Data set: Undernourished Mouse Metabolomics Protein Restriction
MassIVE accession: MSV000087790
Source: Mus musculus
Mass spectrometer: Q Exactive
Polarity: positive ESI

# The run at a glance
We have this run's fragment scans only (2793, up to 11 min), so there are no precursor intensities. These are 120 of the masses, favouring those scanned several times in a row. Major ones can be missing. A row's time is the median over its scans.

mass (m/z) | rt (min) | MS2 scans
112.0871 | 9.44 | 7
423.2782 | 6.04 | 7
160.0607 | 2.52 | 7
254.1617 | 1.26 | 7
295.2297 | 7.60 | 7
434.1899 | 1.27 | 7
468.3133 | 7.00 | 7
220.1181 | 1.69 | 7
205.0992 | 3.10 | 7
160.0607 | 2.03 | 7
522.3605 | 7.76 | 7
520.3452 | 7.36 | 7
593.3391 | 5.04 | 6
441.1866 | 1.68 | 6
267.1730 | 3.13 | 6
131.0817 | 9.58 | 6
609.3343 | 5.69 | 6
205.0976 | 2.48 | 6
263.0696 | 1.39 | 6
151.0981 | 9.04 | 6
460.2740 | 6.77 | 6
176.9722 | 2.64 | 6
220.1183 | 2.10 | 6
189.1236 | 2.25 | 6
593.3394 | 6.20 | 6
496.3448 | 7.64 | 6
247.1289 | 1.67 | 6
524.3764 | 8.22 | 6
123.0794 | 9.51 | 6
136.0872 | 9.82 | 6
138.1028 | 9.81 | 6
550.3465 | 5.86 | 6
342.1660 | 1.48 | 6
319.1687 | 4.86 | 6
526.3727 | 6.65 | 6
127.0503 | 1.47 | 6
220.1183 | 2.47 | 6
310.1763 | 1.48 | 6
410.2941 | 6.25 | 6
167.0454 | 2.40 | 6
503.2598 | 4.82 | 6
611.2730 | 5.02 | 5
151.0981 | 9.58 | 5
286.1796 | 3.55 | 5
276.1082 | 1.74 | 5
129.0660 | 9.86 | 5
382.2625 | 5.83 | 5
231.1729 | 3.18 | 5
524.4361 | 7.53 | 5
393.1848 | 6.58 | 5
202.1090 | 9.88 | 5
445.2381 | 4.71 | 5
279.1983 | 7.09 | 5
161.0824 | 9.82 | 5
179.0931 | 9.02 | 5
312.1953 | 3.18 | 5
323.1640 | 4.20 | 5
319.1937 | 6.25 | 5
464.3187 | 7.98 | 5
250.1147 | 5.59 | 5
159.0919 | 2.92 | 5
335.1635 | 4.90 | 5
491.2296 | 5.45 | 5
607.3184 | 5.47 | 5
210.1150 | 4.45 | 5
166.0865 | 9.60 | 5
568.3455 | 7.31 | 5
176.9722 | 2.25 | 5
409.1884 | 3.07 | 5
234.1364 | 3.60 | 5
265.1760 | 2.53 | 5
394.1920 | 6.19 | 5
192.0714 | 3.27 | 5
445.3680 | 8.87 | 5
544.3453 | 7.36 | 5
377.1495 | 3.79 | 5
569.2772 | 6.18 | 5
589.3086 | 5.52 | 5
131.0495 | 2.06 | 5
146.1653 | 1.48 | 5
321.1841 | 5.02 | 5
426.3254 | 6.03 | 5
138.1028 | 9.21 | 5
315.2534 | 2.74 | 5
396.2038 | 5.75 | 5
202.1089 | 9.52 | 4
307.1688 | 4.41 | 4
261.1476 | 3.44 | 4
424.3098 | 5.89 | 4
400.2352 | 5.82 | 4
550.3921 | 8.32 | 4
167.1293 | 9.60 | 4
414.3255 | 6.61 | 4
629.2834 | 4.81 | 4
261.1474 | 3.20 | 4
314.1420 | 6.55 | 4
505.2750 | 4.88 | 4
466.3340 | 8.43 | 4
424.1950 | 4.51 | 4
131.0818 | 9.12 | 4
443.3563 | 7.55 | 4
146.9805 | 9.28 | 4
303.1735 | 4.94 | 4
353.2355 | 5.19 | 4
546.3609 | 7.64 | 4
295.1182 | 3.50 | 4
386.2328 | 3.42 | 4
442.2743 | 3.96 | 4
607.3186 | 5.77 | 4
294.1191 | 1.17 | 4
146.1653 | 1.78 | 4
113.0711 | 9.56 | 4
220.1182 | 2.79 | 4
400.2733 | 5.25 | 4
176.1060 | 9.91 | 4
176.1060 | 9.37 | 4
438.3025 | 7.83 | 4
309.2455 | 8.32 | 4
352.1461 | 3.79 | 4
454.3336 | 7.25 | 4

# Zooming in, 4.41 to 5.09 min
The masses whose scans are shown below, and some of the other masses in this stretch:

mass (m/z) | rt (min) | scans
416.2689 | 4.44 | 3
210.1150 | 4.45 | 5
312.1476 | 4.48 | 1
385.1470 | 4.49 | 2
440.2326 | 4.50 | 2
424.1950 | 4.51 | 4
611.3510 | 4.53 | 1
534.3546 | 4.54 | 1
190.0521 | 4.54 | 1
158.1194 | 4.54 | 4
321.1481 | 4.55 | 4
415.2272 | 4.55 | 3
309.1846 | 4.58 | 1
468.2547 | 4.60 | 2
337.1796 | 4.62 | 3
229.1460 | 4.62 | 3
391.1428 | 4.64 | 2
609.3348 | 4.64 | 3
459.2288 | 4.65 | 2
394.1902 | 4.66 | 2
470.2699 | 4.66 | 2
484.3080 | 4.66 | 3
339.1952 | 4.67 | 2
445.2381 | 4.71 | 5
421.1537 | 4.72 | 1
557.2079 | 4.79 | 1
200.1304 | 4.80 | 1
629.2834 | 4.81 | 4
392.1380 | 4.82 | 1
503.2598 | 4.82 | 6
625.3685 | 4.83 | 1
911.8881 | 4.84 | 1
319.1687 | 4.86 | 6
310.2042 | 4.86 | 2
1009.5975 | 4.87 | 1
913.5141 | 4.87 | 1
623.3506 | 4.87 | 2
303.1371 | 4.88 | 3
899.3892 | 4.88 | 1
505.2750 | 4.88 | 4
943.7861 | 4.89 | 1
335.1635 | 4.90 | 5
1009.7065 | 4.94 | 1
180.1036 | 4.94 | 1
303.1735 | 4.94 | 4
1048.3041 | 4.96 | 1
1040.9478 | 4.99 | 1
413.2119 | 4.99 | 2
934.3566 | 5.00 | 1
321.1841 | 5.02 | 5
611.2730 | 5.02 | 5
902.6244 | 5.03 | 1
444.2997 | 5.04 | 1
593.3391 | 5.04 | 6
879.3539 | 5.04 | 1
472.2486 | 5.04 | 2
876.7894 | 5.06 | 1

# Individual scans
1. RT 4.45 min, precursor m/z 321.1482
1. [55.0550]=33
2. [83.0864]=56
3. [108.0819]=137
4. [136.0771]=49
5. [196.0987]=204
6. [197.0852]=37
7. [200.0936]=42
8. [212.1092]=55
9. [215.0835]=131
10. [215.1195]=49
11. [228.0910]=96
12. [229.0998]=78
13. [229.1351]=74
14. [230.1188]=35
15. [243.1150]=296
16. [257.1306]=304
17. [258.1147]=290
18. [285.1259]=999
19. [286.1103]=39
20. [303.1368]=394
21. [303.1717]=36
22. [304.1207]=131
Best ion formula, uncertain: C16H21N2O5+. Confidence 0.59.
Peak assignments: 83.0864 C6H11+ | 108.0819 C7H10N+ | 136.0771 C8H10NO+ | 196.0987 C10H14NO3+ | 200.0936 C9H14NO4+ | 212.1092 C14H14NO+ | 215.0835 C12H11N2O2+ | 215.1195 C13H15N2O+ | 229.0998 C13H13N2O2+ loss of C3H8O3 | 229.1351 C14H17N2O+ loss of C2H4O4 | 243.1150 C14H15N2O2+ loss of C2H6O3 | 257.1306 C15H17N2O2+ loss of CH2O2 + H2O | 258.1147 C15H16NO3+ loss of CH5NO2 | 285.1259 C16H17N2O3+ loss of 2 H2O | 303.1368 C16H19N2O4+ loss of H2O | 304.1207 C16H18NO5+ loss of NH3

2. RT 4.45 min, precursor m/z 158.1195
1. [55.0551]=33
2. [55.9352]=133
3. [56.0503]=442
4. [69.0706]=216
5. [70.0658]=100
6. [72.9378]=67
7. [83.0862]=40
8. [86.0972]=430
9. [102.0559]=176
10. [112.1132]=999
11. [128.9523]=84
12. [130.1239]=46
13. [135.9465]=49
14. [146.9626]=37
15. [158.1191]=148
Likely formula C8H15NO2 ([M+H]+, ion C8H16NO2+). Confidence 0.85.
Structure candidates for C8H15NO2 [M+H]+, most likely first: 0.13 2-(ethenylamino)-4-methylpentanoic acid, C=CNC(CC(C)C)C(=O)O | 0.04 2-methyl-4-(2-methylpropyl)-1,3-oxazolidin-5-one, CC(C)CC1NC(C)OC1=O | 0.83 something else
Peak assignments: 56.0503 C3H6N+ | 69.0706 C5H9+ loss of C3H7NO2 | 70.0658 C4H8N+ loss of C4H8O2 | 86.0972 C5H12N+ loss of C3H4O2 | 102.0559 C4H8NO2+ loss of C4H8 | 112.1132 C7H14N+ loss of CH2O2 | 130.1239 C7H16NO+ loss of CO | 158.1191 C8H16NO2+ precursor

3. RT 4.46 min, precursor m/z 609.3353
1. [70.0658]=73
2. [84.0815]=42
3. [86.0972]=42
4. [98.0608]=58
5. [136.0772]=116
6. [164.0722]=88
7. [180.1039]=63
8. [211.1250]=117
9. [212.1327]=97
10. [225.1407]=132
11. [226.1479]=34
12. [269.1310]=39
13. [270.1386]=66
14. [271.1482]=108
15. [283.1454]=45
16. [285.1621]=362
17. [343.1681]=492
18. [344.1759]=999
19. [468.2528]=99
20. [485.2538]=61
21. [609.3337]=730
Best ion formula, uncertain: C33H45N4O7+. Confidence 0.50.
Peak assignments: 70.0658 C4H8N+ | 84.0815 C5H10N+ | 86.0972 C5H12N+ | 98.0608 C5H8NO+ | 136.0772 C8H10NO+ | 164.0722 C9H10NO2+ | 180.1039 C10H14NO2+ | 211.1250 C14H15N2+ | 225.1407 C15H17N2+ | 283.1454 C17H19N2O2+ | 285.1621 C17H21N2O2+ | 343.1681 C19H23N2O4+ | 468.2528 C26H34N3O5+ | 485.2538 C28H37O7+ | 609.3337 C33H45N4O7+ precursor

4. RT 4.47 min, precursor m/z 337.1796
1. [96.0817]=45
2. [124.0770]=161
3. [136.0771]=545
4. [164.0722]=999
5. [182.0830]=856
Best ion formula, uncertain: C17H25N2O5+. Another ion of the same compound would help confirm this. Confidence 0.67.
Peak assignments: 96.0817 C6H10N+ | 124.0770 C7H10NO+ | 136.0771 C8H10NO+ | 164.0722 C9H10NO2+ | 182.0830 C9H12NO3+

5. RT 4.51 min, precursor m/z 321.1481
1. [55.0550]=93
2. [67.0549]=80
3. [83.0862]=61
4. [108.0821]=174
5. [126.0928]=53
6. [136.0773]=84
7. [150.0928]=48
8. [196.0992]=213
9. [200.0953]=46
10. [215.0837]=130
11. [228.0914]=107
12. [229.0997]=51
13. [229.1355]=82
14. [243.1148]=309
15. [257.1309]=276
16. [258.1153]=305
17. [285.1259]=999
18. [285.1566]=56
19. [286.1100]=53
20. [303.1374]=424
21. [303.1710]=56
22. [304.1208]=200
Best ion formula, uncertain: C16H21N2O5+. Confidence 0.59.
Peak assignments: 55.0550 C4H7+ | 67.0549 C5H7+ | 83.0862 C6H11+ | 108.0821 C7H10N+ | 126.0928 C7H12NO+ | 136.0773 C8H10NO+ | 150.0928 C9H12NO+ | 196.0992 C10H14NO3+ | 215.0837 C12H11N2O2+ | 229.0997 C13H13N2O2+ loss of C3H8O3 | 229.1355 C14H17N2O+ loss of C2H4O4 | 243.1148 C14H15N2O2+ loss of C2H6O3 | 257.1309 C15H17N2O2+ loss of CH2O2 + H2O | 258.1153 C15H16NO3+ loss of CH5NO2 | 285.1259 C16H17N2O3+ loss of 2 H2O | 286.1100 C16H16NO4+ loss of H2O + NH3 | 303.1374 C16H19N2O4+ loss of H2O | 304.1208 C16H18NO5+ loss of NH3

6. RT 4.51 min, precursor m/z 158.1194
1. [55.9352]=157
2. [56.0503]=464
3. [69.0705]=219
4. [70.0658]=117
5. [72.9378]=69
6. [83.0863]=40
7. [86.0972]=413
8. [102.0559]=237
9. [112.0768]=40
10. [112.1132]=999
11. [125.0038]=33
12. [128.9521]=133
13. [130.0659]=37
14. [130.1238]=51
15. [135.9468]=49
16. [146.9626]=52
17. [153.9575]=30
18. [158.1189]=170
Likely formula C8H15NO2 ([M+H]+, ion C8H16NO2+). Confidence 0.86.
Structure candidates for C8H15NO2 [M+H]+, most likely first: 0.08 2-methyl-4-(2-methylpropyl)-1,3-oxazolidin-5-one, CC(C)CC1NC(C)OC1=O | 0.05 2-(ethenylamino)-4-methylpentanoic acid, C=CNC(CC(C)C)C(=O)O | 0.87 something else
Peak assignments: 56.0503 C3H6N+ | 69.0705 C5H9+ loss of C3H7NO2 | 70.0658 C4H8N+ loss of C4H8O2 | 83.0863 C6H11+ loss of C2H5NO2 | 86.0972 C5H12N+ loss of C3H4O2 | 102.0559 C4H8NO2+ loss of C4H8 | 112.0768 C6H10NO+ loss of C2H6O | 112.1132 C7H14N+ loss of CH2O2 | 130.1238 C7H16NO+ loss of CO | 158.1189 C8H16NO2+ precursor

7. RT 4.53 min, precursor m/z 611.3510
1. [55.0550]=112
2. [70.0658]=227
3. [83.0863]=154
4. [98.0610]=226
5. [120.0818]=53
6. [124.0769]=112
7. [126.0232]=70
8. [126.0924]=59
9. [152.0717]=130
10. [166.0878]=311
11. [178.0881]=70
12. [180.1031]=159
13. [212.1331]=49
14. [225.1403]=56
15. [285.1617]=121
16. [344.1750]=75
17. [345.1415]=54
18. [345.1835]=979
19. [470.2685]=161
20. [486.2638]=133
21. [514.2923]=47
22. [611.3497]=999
Likely formula C33H46N4O7 ([M+H]+, ion C33H47N4O7+). Confidence 0.81. Likely class: Tetrapyrroles and derivatives.
Structure candidates for C33H46N4O7 [M+H]+, most likely first: 0.09 CCC1C(C=C2NC(Cc3[nH]c(CC4NC(=O)C(C(C)O)=C4C)c(C)c3CCC(=O)O)=C(CCC(=O)O)C2C)NC(=O)C1C | 0.07 CCC1C(CC2=NC(Cc3[nH]c(CC4NC(=O)C(CCO)=C4C)c(C)c3CCC(=O)O)C(CCC(=O)O)=C2C)NC(=O)C1C (in silico) | 0.04 CCC1=C(C)C(Cc2[nH]c(Cc3[nH]c(CC4NC(=O)C(C)C4CCO)c(C)c3CCC(=O)O)c(CCC(=O)O)c2C)NC1=O (in silico) | 0.80 something else
Peak assignments: 55.0550 C4H7+ | 70.0658 C4H8N+ | 83.0863 C6H11+ | 98.0610 C5H8NO+ | 120.0818 C8H10N+ | 124.0769 C7H10NO+ | 126.0924 C7H12NO+ | 152.0717 C8H10NO2+ | 166.0878 C9H12NO2+ | 178.0881 C10H12NO2+ | 180.1031 C10H14NO2+ | 225.1403 C15H17N2+ | 285.1617 C17H21N2O2+ | 344.1750 C16H26NO7+ | 345.1415 C13H21N4O7+ | 345.1835 C19H25N2O4+ | 470.2685 C26H36N3O5+ | 486.2638 C26H36N3O6+ | 514.2923 C28H40N3O6+ loss of C5H7NO | 611.3497 C33H47N4O7+ precursor

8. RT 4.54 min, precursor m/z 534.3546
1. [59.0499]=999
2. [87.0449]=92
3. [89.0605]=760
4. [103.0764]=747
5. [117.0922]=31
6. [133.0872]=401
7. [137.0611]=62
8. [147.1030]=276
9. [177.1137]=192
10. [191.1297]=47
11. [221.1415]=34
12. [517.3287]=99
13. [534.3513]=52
Likely COCCOCCOCCOCCOCCOCCOCCOCCOCCOCCOCCO (C23H48O12, [M+NH4]+). Confidence 0.72. Likely class: Organooxygen compounds.
Structure candidates for C23H48O12 [M+NH4]+, most likely first: 0.72 COCCOCCOCCOCCOCCOCCOCCOCCOCCOCCOCCO | 0.28 something else
Peak assignments: 59.0499 C3H7O+ | 87.0449 C4H7O2+ | 89.0605 C4H9O2+ | 103.0764 C5H11O2+ from *CCOCCOC | 133.0872 C6H13O3+ | 137.0611 C8H9O2+ | 147.1030 C7H15O3+ from *CCOCCOCCOC | 177.1137 C8H17O4+ | 191.1297 C9H19O4+ from *CCOCCOCCOCCOC | 517.3287 C23H49O12+ loss of NH3 | 534.3513 C23H52NO12+ precursor

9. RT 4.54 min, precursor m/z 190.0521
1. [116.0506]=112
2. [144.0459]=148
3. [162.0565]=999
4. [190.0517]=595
Likely Kynurenic acid, O=C(O)c1cc(=O)c2ccccc2[nH]1 (C10H7NO3, [M+H]+). Confidence 0.79. Likely class: Quinolines and derivatives.
Structure candidates for C10H7NO3 [M+H]+, most likely first: 0.79 Kynurenic acid, O=C(O)c1cc(=O)c2ccccc2[nH]1 | 0.05 8-hydroxy-2-quinolinecarboxylic acid, O=C(O)c1ccc2cccc(O)c2n1 | 0.16 something else
Peak assignments: 116.0506 C8H6N+ loss of C2H2O3 | 144.0459 C9H6NO+ loss of CH2O2 | 162.0565 C9H8NO2+ loss of CO | 190.0517 C10H8NO3+ precursor

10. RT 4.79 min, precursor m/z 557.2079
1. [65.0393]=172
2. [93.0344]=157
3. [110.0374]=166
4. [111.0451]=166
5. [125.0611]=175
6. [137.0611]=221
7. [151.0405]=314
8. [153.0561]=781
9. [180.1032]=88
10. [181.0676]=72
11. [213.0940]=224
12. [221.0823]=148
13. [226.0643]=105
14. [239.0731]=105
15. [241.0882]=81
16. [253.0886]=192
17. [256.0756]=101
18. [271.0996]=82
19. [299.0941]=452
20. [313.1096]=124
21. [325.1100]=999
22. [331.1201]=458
Small ions: 65.0393 C5H5+. Ranked ion formulas (unconfirmed): C29H33O11+, score 0.14.

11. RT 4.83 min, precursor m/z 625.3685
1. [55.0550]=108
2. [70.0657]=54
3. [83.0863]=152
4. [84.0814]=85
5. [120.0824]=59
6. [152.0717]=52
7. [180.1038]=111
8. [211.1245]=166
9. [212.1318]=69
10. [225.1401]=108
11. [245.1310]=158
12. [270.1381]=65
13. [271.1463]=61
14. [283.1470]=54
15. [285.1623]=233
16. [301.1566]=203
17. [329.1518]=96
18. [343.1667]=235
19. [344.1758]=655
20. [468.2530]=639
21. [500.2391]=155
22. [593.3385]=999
Neutral losses: CH4O to 593.3385. Small ions: 120.0824 C8H10N+, 84.0814 C5H10N+, 83.0863 C6H11+, 70.0657 C4H8N+, 55.0550 C4H7+.

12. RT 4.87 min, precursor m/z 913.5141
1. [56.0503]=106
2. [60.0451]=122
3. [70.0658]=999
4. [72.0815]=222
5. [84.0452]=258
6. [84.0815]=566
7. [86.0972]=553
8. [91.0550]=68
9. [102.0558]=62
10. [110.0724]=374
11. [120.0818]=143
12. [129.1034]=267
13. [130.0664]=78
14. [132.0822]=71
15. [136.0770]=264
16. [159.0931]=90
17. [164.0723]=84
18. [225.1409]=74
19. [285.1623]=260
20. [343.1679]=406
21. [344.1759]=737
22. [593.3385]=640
Small ions: 132.0822 C9H10N+, 130.0664 C9H8N+, 120.0818 C8H10N+, 102.0558 C4H8NO2+, 91.0550 C7H7+, 86.0972 C5H12N+, 84.0815 C5H10N+, 84.0452 C4H6NO+, 72.0815 C4H10N+, 70.0658 C4H8N+, 60.0451 C2H6NO+, 56.0503 C3H6N+. Commonly read as 86.0972 (leucine or isoleucine immonium), 84.0815 (lysine or pipecolate immonium), 84.0452 (glutamate or glutamine fragment), though other structures fit.

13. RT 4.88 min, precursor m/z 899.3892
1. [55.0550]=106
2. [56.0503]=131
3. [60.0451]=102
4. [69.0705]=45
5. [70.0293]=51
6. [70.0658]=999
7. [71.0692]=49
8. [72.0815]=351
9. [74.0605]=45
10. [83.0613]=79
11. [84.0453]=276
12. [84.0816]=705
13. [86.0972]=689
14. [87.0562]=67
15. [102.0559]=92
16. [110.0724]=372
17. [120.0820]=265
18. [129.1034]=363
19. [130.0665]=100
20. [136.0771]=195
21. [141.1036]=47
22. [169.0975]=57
Small ions: 130.0665 C9H8N+, 120.0820 C8H10N+, 102.0559 C4H8NO2+, 87.0562 C3H7N2O+, 86.0972 C5H12N+, 84.0816 C5H10N+, 84.0453 C4H6NO+, 83.0613 C4H7N2+, 72.0815 C4H10N+, 70.0658 C4H8N+, 70.0293 C3H4NO+, 60.0451 C2H6NO+, 56.0503 C3H6N+, 55.0550 C4H7+. Commonly read as 120.0820 (phenylalanine immonium), 86.0972 (leucine or isoleucine immonium), 84.0816 (lysine or pipecolate immonium), though other structures fit.

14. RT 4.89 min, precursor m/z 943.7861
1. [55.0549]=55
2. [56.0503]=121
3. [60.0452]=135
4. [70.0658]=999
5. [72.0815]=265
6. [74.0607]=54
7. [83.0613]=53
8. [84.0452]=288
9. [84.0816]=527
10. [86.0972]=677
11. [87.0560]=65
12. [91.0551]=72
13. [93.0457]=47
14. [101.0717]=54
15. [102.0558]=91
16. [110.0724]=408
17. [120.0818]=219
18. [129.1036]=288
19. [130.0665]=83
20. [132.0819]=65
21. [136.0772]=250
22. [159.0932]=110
Small ions: 132.0819 C9H10N+, 130.0665 C9H8N+, 120.0818 C8H10N+, 102.0558 C4H8NO2+, 101.0717 C4H9N2O+, 91.0551 C7H7+, 87.0560 C3H7N2O+, 86.0972 C5H12N+, 84.0816 C5H10N+, 84.0452 C4H6NO+, 83.0613 C4H7N2+, 74.0607 C3H8NO+, 72.0815 C4H10N+, 70.0658 C4H8N+, 60.0452 C2H6NO+, 56.0503 C3H6N+, 55.0549 C4H7+. Commonly read as 120.0818 (phenylalanine immonium), 86.0972 (leucine or isoleucine immonium), 84.0816 (lysine or pipecolate immonium), though other structures fit.

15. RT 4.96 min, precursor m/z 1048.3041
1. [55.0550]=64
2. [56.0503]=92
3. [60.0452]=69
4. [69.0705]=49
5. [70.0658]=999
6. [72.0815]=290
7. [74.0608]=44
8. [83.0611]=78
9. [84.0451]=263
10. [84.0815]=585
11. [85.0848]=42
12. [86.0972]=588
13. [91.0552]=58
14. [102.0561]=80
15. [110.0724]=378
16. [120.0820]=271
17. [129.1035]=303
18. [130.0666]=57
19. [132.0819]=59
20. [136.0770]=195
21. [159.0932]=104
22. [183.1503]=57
Small ions: 132.0819 C9H10N+, 130.0666 C9H8N+, 120.0820 C8H10N+, 102.0561 C4H8NO2+, 91.0552 C7H7+, 86.0972 C5H12N+, 84.0815 C5H10N+, 84.0451 C4H6NO+, 83.0611 C4H7N2+, 72.0815 C4H10N+, 70.0658 C4H8N+, 60.0452 C2H6NO+, 56.0503 C3H6N+, 55.0550 C4H7+. Commonly read as 120.0820 (phenylalanine immonium), 86.0972 (leucine or isoleucine immonium), 84.0815 (lysine or pipecolate immonium), though other structures fit.

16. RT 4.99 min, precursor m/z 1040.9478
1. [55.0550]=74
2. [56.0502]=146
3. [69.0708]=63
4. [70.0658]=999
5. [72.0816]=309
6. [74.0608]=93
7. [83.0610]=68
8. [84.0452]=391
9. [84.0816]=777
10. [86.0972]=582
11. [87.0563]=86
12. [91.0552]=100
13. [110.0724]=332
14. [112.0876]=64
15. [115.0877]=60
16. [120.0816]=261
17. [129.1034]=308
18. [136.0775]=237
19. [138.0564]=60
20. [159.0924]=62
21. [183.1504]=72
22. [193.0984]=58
Small ions: 120.0816 C8H10N+, 115.0877 C5H11N2O+, 91.0552 C7H7+, 87.0563 C3H7N2O+, 86.0972 C5H12N+, 84.0816 C5H10N+, 84.0452 C4H6NO+, 83.0610 C4H7N2+, 74.0608 C3H8NO+, 72.0816 C4H10N+, 70.0658 C4H8N+, 69.0708 C5H9+, 56.0502 C3H6N+, 55.0550 C4H7+. Commonly read as 120.0816 (phenylalanine immonium), 86.0972 (leucine or isoleucine immonium), 84.0816 (lysine or pipecolate immonium), though other structures fit.

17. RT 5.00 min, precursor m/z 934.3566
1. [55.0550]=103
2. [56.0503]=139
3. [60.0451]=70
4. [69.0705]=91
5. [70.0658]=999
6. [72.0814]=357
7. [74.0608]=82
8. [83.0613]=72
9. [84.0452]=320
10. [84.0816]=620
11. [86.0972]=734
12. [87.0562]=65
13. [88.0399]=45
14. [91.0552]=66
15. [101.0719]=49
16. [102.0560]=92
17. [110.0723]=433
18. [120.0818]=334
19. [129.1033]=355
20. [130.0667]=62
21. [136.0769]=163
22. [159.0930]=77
Small ions: 130.0667 C9H8N+, 120.0818 C8H10N+, 102.0560 C4H8NO2+, 91.0552 C7H7+, 87.0562 C3H7N2O+, 86.0972 C5H12N+, 84.0816 C5H10N+, 84.0452 C4H6NO+, 83.0613 C4H7N2+, 74.0608 C3H8NO+, 72.0814 C4H10N+, 70.0658 C4H8N+, 69.0705 C5H9+, 60.0451 C2H6NO+, 56.0503 C3H6N+, 55.0550 C4H7+. Commonly read as 120.0818 (phenylalanine immonium), 86.0972 (leucine or isoleucine immonium), 84.0816 (lysine or pipecolate immonium), though other structures fit.

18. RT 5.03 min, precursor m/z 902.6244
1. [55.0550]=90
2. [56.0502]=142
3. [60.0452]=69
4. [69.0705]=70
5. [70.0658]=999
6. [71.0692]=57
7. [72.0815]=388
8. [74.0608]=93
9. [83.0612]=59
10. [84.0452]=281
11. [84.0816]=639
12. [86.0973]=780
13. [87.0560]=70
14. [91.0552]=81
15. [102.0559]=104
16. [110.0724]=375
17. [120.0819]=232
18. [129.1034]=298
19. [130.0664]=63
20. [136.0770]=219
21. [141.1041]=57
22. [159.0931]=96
Small ions: 130.0664 C9H8N+, 120.0819 C8H10N+, 102.0559 C4H8NO2+, 91.0552 C7H7+, 87.0560 C3H7N2O+, 86.0973 C5H12N+, 84.0816 C5H10N+, 84.0452 C4H6NO+, 83.0612 C4H7N2+, 74.0608 C3H8NO+, 72.0815 C4H10N+, 70.0658 C4H8N+, 69.0705 C5H9+, 60.0452 C2H6NO+, 56.0502 C3H6N+, 55.0550 C4H7+. Commonly read as 120.0819 (phenylalanine immonium), 86.0973 (leucine or isoleucine immonium), 84.0816 (lysine or pipecolate immonium), though other structures fit.

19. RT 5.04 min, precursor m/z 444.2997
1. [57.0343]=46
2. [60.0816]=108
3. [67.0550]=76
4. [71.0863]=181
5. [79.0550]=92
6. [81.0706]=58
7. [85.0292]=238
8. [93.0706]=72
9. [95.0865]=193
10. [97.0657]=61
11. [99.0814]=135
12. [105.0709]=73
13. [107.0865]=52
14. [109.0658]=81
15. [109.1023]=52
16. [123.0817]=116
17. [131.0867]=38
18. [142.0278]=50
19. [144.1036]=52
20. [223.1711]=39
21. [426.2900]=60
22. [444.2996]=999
Likely formula C23H41NO7 ([M+H]+, ion C23H42NO7+). Confidence 0.81. Likely class: Fatty Acyls.
Peak assignments: 57.0343 C3H5O+ | 60.0816 C3H10N+ | 67.0550 C5H7+ | 71.0863 C5H11+ | 79.0550 C6H7+ | 81.0706 C6H9+ | 85.0292 C4H5O2+ | 93.0706 C7H9+ | 95.0865 C7H11+ | 97.0657 C6H9O+ | 99.0814 C6H11O+ | 105.0709 C8H9+ | 107.0865 C8H11+ | 109.0658 C7H9O+ | 109.1023 C8H13+ | 123.0817 C8H11O+ | 131.0867 C10H11+ | 144.1036 C7H14NO2+ | 223.1711 C14H23O2+ | 426.2900 C23H40NO6+ loss of H2O | 444.2996 C23H42NO7+ precursor

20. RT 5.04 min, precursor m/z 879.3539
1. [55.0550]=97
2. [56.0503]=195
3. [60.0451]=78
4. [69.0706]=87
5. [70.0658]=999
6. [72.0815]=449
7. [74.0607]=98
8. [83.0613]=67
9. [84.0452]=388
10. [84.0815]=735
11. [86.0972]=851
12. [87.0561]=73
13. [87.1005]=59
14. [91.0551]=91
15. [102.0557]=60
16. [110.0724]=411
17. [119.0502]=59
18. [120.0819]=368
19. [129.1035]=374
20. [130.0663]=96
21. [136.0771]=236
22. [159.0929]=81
Small ions: 130.0663 C9H8N+, 120.0819 C8H10N+, 102.0557 C4H8NO2+, 91.0551 C7H7+, 87.0561 C3H7N2O+, 86.0972 C5H12N+, 84.0815 C5H10N+, 84.0452 C4H6NO+, 83.0613 C4H7N2+, 74.0607 C3H8NO+, 72.0815 C4H10N+, 70.0658 C4H8N+, 69.0706 C5H9+, 60.0451 C2H6NO+, 56.0503 C3H6N+, 55.0550 C4H7+. Commonly read as 120.0819 (phenylalanine immonium), 86.0972 (leucine or isoleucine immonium), 84.0815 (lysine or pipecolate immonium), though other structures fit.

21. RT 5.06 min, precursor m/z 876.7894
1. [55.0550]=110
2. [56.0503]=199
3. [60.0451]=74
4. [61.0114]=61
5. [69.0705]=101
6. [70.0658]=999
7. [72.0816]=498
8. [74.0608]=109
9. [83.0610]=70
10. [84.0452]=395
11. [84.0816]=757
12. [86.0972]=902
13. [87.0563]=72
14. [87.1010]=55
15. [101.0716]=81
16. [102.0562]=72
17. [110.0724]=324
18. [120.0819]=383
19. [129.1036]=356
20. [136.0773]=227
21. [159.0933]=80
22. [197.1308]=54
Small ions: 120.0819 C8H10N+, 102.0562 C4H8NO2+, 101.0716 C4H9N2O+, 87.0563 C3H7N2O+, 86.0972 C5H12N+, 84.0816 C5H10N+, 84.0452 C4H6NO+, 83.0610 C4H7N2+, 74.0608 C3H8NO+, 72.0816 C4H10N+, 70.0658 C4H8N+, 69.0705 C5H9+, 60.0451 C2H6NO+, 56.0503 C3H6N+, 55.0550 C4H7+. Commonly read as 120.0819 (phenylalanine immonium), 86.0972 (leucine or isoleucine immonium), 84.0816 (lysine or pipecolate immonium), though other structures fit.

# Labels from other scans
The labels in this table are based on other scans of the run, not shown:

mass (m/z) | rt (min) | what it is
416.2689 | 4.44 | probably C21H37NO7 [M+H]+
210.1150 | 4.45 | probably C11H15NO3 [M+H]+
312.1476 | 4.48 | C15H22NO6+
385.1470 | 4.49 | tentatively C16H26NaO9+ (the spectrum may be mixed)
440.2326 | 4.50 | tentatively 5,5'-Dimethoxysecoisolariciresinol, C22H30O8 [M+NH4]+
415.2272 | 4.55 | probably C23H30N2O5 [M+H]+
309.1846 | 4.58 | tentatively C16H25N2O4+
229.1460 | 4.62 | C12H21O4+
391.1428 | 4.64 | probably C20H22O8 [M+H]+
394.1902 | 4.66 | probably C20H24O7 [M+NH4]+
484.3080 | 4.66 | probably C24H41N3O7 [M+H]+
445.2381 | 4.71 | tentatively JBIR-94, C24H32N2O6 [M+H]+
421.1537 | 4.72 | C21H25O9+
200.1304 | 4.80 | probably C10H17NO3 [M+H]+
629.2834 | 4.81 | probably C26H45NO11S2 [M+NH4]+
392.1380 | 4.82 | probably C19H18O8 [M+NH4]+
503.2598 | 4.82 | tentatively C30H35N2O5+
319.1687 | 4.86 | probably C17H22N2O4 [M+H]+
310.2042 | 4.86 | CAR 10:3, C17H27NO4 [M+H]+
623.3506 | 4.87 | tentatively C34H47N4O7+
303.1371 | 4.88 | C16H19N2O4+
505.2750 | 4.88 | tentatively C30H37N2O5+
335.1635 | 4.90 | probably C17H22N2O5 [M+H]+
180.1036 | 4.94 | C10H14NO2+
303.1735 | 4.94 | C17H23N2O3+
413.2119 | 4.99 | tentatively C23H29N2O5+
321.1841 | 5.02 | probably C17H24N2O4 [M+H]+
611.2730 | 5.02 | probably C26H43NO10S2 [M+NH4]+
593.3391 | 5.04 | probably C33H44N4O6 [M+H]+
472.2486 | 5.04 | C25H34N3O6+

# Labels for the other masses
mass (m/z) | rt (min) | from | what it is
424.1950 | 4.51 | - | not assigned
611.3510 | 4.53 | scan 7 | probably C33H46N4O7 [M+H]+
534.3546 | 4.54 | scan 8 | likely COCCOCCOCCOCCOCCOCCOCCOCCOCCOCCOCCO, C23H48O12 [M+NH4]+, usually a lab contaminant
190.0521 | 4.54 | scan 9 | likely Kynurenic acid, C10H7NO3 [M+H]+
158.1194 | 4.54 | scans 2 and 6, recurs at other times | probably C8H15NO2 [M+H]+ (perhaps background, or a peak's tail)
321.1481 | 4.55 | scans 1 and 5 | tentatively C16H21N2O5+
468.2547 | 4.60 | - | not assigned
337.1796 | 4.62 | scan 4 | tentatively C17H25N2O5+
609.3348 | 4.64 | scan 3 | tentatively C33H45N4O7+
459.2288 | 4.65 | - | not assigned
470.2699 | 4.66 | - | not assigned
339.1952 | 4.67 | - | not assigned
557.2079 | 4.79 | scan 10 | not assigned
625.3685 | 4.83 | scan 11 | not assigned
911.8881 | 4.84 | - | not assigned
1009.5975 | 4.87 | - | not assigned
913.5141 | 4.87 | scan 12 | not assigned
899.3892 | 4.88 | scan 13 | not assigned
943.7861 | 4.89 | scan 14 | not assigned
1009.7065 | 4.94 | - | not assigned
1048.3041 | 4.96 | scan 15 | not assigned
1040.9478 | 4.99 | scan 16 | not assigned
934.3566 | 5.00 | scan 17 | not assigned
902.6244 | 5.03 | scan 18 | not assigned
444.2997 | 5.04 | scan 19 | probably C23H41NO7 [M+H]+
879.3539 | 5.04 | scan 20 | not assigned
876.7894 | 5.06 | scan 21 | not assigned